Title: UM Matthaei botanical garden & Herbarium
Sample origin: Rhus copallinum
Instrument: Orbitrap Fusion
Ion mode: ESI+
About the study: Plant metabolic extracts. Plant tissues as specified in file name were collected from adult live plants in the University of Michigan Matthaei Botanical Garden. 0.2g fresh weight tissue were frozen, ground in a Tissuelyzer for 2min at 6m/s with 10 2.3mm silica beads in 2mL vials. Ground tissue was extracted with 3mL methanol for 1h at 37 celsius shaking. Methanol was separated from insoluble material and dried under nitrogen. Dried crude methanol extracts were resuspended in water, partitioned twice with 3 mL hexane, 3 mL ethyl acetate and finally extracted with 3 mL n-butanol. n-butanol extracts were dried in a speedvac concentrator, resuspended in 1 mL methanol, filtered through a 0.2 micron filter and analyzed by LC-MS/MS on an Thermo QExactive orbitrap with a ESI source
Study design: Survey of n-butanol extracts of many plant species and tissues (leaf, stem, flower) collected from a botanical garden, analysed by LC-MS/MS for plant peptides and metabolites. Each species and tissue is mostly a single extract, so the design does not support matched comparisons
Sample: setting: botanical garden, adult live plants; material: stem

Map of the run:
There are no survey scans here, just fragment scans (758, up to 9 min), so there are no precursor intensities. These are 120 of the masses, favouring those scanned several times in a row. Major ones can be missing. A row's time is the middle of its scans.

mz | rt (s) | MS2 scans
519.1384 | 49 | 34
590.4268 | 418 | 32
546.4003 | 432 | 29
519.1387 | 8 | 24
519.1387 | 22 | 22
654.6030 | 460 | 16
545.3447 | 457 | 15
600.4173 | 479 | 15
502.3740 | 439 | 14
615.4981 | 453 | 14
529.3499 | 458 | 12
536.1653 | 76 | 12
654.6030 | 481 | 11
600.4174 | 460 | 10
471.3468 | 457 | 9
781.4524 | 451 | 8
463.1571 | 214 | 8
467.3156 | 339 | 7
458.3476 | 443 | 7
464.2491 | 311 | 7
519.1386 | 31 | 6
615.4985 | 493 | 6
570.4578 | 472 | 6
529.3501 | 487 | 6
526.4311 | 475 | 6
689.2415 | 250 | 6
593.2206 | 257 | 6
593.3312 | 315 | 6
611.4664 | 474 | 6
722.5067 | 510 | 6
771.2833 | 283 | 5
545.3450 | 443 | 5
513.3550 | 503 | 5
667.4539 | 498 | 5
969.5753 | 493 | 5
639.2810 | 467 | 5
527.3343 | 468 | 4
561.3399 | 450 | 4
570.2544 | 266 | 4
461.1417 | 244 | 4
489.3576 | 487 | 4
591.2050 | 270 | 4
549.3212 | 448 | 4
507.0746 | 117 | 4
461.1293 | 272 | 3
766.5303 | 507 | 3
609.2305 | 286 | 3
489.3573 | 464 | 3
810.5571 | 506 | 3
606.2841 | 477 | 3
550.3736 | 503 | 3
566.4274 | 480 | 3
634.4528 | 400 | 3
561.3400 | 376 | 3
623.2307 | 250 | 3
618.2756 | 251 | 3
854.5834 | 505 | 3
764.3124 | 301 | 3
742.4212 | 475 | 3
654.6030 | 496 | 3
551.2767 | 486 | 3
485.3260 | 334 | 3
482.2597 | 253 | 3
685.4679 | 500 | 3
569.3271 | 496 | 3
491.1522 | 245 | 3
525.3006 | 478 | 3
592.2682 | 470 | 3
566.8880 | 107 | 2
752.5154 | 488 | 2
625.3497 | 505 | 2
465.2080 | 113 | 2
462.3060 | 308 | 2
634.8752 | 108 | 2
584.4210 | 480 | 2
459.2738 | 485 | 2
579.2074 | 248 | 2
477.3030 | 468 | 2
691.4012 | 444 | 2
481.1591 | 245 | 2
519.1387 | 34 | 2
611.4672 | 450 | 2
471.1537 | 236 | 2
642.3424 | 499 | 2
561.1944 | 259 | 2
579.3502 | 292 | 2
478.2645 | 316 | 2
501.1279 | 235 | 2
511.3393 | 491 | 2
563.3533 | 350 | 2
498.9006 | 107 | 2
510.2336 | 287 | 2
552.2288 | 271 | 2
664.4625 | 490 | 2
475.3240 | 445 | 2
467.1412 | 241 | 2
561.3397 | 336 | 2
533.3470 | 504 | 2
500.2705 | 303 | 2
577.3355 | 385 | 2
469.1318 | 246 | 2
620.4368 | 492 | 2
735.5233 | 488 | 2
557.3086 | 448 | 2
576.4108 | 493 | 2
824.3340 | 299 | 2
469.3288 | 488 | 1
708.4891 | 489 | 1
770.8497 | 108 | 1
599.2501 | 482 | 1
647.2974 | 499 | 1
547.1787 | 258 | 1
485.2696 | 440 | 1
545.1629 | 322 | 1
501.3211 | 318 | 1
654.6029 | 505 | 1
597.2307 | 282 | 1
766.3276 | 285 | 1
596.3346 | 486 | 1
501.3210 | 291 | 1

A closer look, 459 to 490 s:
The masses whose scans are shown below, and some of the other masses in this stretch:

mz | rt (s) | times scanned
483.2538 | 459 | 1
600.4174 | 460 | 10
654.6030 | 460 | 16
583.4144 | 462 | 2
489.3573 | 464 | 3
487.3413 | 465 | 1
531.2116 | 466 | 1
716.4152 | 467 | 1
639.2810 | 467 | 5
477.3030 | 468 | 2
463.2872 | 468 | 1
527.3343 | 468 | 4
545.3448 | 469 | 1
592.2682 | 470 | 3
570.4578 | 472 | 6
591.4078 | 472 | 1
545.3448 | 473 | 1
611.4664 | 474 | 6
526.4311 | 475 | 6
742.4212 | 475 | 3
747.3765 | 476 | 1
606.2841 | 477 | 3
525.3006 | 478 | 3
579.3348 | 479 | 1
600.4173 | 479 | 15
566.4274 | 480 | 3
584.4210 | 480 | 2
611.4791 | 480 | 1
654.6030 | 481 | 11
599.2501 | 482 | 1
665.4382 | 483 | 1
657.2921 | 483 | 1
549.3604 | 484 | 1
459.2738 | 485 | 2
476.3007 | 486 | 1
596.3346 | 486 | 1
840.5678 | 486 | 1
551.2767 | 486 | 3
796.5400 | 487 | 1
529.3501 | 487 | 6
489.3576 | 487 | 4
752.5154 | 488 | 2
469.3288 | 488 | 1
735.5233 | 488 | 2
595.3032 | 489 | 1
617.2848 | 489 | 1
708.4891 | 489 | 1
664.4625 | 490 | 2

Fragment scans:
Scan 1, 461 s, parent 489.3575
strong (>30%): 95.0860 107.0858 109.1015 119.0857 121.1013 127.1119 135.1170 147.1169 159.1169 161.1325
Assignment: Ion formula C30H49O5+; adduct and structure open.

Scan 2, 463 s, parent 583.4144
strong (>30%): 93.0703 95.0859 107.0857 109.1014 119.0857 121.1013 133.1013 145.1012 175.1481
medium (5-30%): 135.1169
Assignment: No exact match. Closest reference: Astaxanthin, CC(C=CC=C(C)C=CC1C(C)C(=O)C(=O)CC1(C)C)=CC=CC=C(C)C=CC=C(C)C=CC1C(C)C(=O)C(=O)CC1(C)C ([M+H]+ 597.3938), shifted by -13.9793 (+H2 -O). Formula C40H54O3, [M+H]+. Treat the relationship as a lead only.

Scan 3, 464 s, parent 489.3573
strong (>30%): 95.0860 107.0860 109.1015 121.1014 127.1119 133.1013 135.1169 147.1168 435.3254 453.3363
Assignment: Ion formula C30H49O5+; adduct and structure open.

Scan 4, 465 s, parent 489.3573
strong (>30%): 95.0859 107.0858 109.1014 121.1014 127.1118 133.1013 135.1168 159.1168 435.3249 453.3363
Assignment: Ion formula C30H49O5+; adduct and structure open.

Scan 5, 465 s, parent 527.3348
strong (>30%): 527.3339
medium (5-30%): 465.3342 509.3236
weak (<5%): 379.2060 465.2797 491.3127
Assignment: Likely formula C30H48O6 ([M+Na]+, ion C30H48NaO6+).

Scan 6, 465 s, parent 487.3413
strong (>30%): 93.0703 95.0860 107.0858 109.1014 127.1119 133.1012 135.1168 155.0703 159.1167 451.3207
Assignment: Likely formula C30H46O5 ([M+H]+, ion C30H47O5+).

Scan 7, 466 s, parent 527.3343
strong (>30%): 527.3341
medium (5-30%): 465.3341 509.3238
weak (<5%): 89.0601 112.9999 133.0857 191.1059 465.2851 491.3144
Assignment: Likely formula C30H48O6 ([M+Na]+, ion C30H48NaO6+).

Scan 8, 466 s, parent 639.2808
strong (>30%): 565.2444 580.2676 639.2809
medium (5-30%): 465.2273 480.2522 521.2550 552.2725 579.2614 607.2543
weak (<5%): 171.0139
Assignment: Neutral losses: CH4O to 607.2543. Tentative composition C36H39N4O7+.

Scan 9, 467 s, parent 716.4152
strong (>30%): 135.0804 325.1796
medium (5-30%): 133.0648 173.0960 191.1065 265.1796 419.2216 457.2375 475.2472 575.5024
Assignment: [M+NH4]+ of C43H54O8; a weak lead is CCCCOCC(O)COc1ccc(C(C)(C)c2ccc(OCC(O)COc3ccc(C(C)(C)c4ccc(OCC5CO5)cc4)cc3)cc2)cc1 or something close to it. Class: Benzene and substituted derivatives.
Structure candidates for C43H54O8 [M+NH4]+, most likely first: CCCCOCC(O)COc1ccc(C(C)(C)c2ccc(OCC(O)COc3ccc(C(C)(C)c4ccc(OCC5CO5)cc4)cc3)cc2)cc1 (37%) | CC(C)COCC(O)COc1ccc(C(C)(C)c2ccc(OCC(O)COc3ccc(C(C)(C)c4ccc(OCC5CO5)cc4)cc3)cc2)cc1 (15%) | something else (48%)

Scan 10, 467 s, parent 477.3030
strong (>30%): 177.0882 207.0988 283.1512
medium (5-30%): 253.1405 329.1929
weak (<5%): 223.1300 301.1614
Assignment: Unknown.

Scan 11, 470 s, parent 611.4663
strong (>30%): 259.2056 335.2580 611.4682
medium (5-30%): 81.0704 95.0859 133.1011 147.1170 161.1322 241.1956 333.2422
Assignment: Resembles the [M+H]+ spectrum of DG 36:6 (m/z 613.4827); the precursor differs by -H2. That gives C39H62O5 ([M+H]+). The scaffold is a hypothesis.

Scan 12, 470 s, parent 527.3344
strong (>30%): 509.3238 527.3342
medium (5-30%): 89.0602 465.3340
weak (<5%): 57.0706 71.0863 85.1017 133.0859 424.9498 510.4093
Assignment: Likely formula C30H48O6 ([M+Na]+, ion C30H48NaO6+).

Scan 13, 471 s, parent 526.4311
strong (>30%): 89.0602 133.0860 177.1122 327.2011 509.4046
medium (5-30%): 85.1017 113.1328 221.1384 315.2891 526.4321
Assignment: Likely formula C27H56O8 ([M+NH4]+, ion C27H60NO8+). Class: Organooxygen compounds.
Structure candidates for C27H56O8 [M+NH4]+, most likely first: CCCCCCCCCCCCCOCCOCCOCCOCCOCCOCCOCCO (19%) | CCCCCCCCCCCC(C)OCCOCCOCCOCCOCCOCCOCCO (in silico) (10%) | something else (71%)

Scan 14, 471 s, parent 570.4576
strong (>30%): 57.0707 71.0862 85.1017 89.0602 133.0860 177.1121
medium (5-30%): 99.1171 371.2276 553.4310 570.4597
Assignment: Neutral losses: NH3 to 553.4310. [M+NH4]+ of C29H60O9; a weak lead is CCCCCCCCCCCCCOCCOCCOCCOCCOCCOCCOCCOCCO or something close to it. Class: Organooxygen compounds.
Structure candidates for C29H60O9 [M+NH4]+, most likely first: CCCCCCCCCCCCCOCCOCCOCCOCCOCCOCCOCCOCCO (41%) | CC(C)CCCCCCCCCCOCCOCCOCCOCCOCCOCCOCCOCCO (10%) | something else (49%)

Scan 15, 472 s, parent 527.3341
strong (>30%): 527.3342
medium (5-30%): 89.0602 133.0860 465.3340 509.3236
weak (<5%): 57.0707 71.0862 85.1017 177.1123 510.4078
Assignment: Likely formula C30H48O6 ([M+Na]+, ion C30H48NaO6+).

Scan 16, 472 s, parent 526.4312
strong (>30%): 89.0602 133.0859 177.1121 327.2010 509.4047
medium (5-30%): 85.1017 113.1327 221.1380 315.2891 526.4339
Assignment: Likely formula C27H56O8 ([M+NH4]+, ion C27H60NO8+). Class: Organooxygen compounds.
Structure candidates for C27H56O8 [M+NH4]+, most likely first: CCCCCCCCCCCCCOCCOCCOCCOCCOCCOCCOCCO (19%) | CCCCCCCCCCCC(C)OCCOCCOCCOCCOCCOCCOCCO (in silico) (10%) | something else (71%)

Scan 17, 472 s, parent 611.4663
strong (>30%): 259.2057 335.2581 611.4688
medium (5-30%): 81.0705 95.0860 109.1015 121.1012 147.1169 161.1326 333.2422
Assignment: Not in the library, but it fragments like DG 36:6 offset by -2.0157 = -H2. Formula C39H62O5, [M+H]+. Suggests two fewer hydrogens (one more ring or double bond). The formula is firmer than the structure.

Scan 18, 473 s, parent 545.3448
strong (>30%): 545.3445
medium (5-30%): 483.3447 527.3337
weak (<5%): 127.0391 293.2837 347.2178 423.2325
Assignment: Likely formula C30H50O7 ([M+Na]+, ion C30H50NaO7+).

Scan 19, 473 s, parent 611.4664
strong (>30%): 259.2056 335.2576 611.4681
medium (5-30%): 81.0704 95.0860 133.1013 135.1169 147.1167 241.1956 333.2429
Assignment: Level 3: related to DG 36:6, with -H2 (-2.0157 Da). That gives C39H62O5 ([M+H]+). Suggests two fewer hydrogens (one more ring or double bond). Treat the relationship as a lead only.

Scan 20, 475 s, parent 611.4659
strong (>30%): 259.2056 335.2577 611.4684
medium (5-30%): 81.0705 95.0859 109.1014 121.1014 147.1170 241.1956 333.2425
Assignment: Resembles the [M+H]+ spectrum of DG 36:6 (m/z 613.4827); the precursor differs by -H2. That gives C39H62O5 ([M+H]+). Suggests two fewer hydrogens (one more ring or double bond). The formula is firmer than the structure.

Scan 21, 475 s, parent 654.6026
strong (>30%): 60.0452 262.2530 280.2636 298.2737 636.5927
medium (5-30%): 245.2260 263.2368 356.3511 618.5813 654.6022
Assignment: Likely formula C40H79NO5 ([M+H]+, ion C40H80NO5+). Class: Sphingolipids.

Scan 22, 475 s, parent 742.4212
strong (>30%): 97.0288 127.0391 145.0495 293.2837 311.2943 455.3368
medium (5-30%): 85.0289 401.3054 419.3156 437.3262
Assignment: Likely formula C34H60O16 ([M+NH4]+, ion C34H64NO16+).

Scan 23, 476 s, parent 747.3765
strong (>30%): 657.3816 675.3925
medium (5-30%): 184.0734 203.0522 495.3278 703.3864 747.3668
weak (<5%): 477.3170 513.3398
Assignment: Comes out with scan 22, and the two masses fit one molecule, C34H60O16, as [M+NH4]+ there and [M+Na]+ here. That would make the ion C34H60NaO16+.

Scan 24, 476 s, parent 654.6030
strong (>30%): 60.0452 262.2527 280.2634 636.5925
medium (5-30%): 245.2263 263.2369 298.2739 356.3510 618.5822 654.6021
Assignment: Likely formula C40H79NO5 ([M+H]+, ion C40H80NO5+). Class: Sphingolipids.

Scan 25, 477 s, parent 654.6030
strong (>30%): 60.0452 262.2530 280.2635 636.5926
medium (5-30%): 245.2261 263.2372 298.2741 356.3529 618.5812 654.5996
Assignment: Likely formula C40H79NO5 ([M+H]+, ion C40H80NO5+). Class: Sphingolipids.

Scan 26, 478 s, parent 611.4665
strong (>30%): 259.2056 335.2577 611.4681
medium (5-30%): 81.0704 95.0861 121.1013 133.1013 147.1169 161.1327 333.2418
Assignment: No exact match. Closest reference: DG 36:6 ([M+H]+ 613.4827), shifted by -2.0157 (-H2). That gives C39H62O5 ([M+H]+). Treat the relationship as a lead only.

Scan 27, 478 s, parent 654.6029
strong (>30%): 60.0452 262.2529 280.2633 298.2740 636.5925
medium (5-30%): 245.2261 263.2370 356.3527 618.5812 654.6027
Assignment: Likely formula C40H79NO5 ([M+H]+, ion C40H80NO5+). Class: Sphingolipids.

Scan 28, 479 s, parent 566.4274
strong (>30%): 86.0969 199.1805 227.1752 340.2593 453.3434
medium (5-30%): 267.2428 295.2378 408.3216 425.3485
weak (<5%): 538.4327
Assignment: Likely formula C30H55N5O5 ([M+H]+, ion C30H56N5O5+). Class: Carboxylic acids and derivatives.
Structure candidates for C30H55N5O5 [M+H]+, most likely first: CC(C)CC1NC(=O)C(CC(C)C)NC(=O)C(CC(C)C)NC(=O)C(CC(C)C)NC(=O)C(CC(C)C)NC1=O (19%) | Viscumamide, CCC(C)C1NC(=O)C(CC(C)C)NC(=O)C(C(C)CC)NC(=O)C(CC(C)C)NC(=O)C(CC(C)C)NC1=O (13%) | Clavatustide C, CCC(C)C1NC(=O)C(CC(C)C)NC(=O)C(CC(C)C)NC(=O)C(CC(C)C)NC(=O)C(C(C)CC)NC1=O (7%) | Cyclo-(L-Ile-Leu-Leu-Leu-Leu), CCC(C)C1NC(=O)C(CC(C)C)NC(=O)C(CC(C)C)NC(=O)C(CC(C)C)NC(=O)C(CC(C)C)NC1=O (7%) | something else (54%)

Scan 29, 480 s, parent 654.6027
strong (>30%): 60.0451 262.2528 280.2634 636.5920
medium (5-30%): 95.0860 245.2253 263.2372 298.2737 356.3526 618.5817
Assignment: Likely formula C40H79NO5 ([M+H]+, ion C40H80NO5+). Class: Sphingolipids.

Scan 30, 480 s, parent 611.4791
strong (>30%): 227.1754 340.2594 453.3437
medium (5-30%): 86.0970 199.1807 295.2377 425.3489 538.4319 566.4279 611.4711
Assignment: Fragments with one fitting formula: 86.0970 C5H12N+. Often a marker: 86.0970 (leucine or isoleucine immonium); isomers are possible.

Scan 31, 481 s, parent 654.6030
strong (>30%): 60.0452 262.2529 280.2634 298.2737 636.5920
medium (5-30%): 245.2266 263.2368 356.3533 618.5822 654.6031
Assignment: Likely formula C40H79NO5 ([M+H]+, ion C40H80NO5+). Class: Sphingolipids.

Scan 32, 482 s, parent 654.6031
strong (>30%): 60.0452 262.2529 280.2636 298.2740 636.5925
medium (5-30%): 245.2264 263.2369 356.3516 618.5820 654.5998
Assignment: Likely formula C40H79NO5 ([M+H]+, ion C40H80NO5+). Class: Sphingolipids.

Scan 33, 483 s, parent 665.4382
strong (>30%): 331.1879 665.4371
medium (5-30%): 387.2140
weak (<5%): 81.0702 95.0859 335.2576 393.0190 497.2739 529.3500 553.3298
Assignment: Fragments with one fitting formula: 95.0859 C7H11+, 81.0702 C6H9+.

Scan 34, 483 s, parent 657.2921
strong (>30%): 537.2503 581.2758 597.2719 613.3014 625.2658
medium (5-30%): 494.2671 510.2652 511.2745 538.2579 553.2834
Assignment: Likely formula C36H40N4O8 ([M+H]+, ion C36H41N4O8+). Class: Tetrapyrroles and derivatives.

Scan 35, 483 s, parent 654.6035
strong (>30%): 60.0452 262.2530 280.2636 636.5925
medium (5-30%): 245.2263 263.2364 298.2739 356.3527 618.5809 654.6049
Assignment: Likely formula C40H79NO5 ([M+H]+, ion C40H80NO5+). Class: Sphingolipids.

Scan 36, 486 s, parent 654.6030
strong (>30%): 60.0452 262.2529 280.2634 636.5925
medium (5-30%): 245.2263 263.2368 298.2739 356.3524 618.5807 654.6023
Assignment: Likely formula C40H79NO5 ([M+H]+, ion C40H80NO5+). Class: Sphingolipids.

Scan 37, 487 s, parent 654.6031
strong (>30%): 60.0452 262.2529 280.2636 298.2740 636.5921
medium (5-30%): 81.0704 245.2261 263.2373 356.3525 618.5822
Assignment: Likely formula C40H79NO5 ([M+H]+, ion C40H80NO5+). Class: Sphingolipids.

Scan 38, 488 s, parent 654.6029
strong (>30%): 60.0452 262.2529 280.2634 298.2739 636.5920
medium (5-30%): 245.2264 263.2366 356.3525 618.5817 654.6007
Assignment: Likely formula C40H79NO5 ([M+H]+, ion C40H80NO5+). Class: Sphingolipids.

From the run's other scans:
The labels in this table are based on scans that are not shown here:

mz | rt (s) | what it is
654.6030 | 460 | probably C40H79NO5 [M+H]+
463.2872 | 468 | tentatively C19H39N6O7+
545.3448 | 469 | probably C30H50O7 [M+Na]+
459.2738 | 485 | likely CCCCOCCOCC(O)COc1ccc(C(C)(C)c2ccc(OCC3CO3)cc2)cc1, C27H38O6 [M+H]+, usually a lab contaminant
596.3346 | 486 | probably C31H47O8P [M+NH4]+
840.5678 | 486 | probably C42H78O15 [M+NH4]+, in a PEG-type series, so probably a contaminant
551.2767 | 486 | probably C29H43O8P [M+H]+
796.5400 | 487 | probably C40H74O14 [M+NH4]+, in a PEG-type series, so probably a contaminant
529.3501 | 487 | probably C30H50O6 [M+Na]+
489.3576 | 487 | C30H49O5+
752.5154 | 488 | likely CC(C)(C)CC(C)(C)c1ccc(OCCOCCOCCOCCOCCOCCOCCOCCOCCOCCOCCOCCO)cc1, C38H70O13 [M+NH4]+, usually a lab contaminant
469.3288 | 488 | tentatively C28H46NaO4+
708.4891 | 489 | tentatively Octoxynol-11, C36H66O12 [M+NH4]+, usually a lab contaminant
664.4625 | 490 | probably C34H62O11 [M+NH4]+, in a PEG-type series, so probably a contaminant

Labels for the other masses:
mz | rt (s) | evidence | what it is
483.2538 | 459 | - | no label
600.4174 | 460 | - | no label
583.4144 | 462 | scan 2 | probably C40H54O3 [M+H]+
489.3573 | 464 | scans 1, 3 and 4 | C30H49O5+
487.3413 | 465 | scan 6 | probably C30H46O5 [M+H]+
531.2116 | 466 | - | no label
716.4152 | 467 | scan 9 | tentatively CCCCOCC(O)COc1ccc(C(C)(C)c2ccc(OCC(O)COc3ccc(C(C)(C)c4ccc(OCC5CO5)cc4)cc3)cc2)cc1 or an isomer, C43H54O8 [M+NH4]+
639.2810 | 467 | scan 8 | tentatively C36H39N4O7+
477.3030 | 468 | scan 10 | no label
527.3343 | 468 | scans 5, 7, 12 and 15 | probably C30H48O6 [M+Na]+
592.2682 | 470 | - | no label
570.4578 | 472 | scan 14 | tentatively CCCCCCCCCCCCCOCCOCCOCCOCCOCCOCCOCCOCCO or an isomer, C29H60O9 [M+NH4]+, usually a lab contaminant
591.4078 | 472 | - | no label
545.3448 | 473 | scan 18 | probably C30H50O7 [M+Na]+
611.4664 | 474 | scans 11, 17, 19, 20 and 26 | probably C39H62O5 [M+H]+
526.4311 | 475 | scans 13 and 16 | probably C27H56O8 [M+NH4]+
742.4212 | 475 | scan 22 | probably C34H60O16 [M+NH4]+
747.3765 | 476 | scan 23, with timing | probably [M+Na]+ of the molecule that gives 742.4212 (C34H60O16)
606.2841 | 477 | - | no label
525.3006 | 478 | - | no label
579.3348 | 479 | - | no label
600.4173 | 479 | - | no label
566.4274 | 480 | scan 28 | probably C30H55N5O5 [M+H]+
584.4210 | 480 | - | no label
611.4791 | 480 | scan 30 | no label
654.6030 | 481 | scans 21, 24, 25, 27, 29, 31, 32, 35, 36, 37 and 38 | probably C40H79NO5 [M+H]+
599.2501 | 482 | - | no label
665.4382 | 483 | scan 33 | no label
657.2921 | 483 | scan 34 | probably C36H40N4O8 [M+H]+
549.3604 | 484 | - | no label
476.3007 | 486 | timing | probably [M+NH4]+ of the molecule that gives 459.2738 (C27H38O6), usually a lab contaminant
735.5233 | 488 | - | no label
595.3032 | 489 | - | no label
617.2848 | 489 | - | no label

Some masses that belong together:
- At 475 s, 2 masses probably come from one molecule, C34H60O16: 742.4212 [M+NH4]+ and 747.3765 [M+Na]+.
- At 485 s, 2 masses probably come from one molecule, likely CCCCOCCOCC(O)COc1ccc(C(C)(C)c2ccc(OCC3CO3)cc2)cc1 (C27H38O6), usually a lab contaminant: 459.2738 [M+H]+ and 476.3007 [M+NH4]+.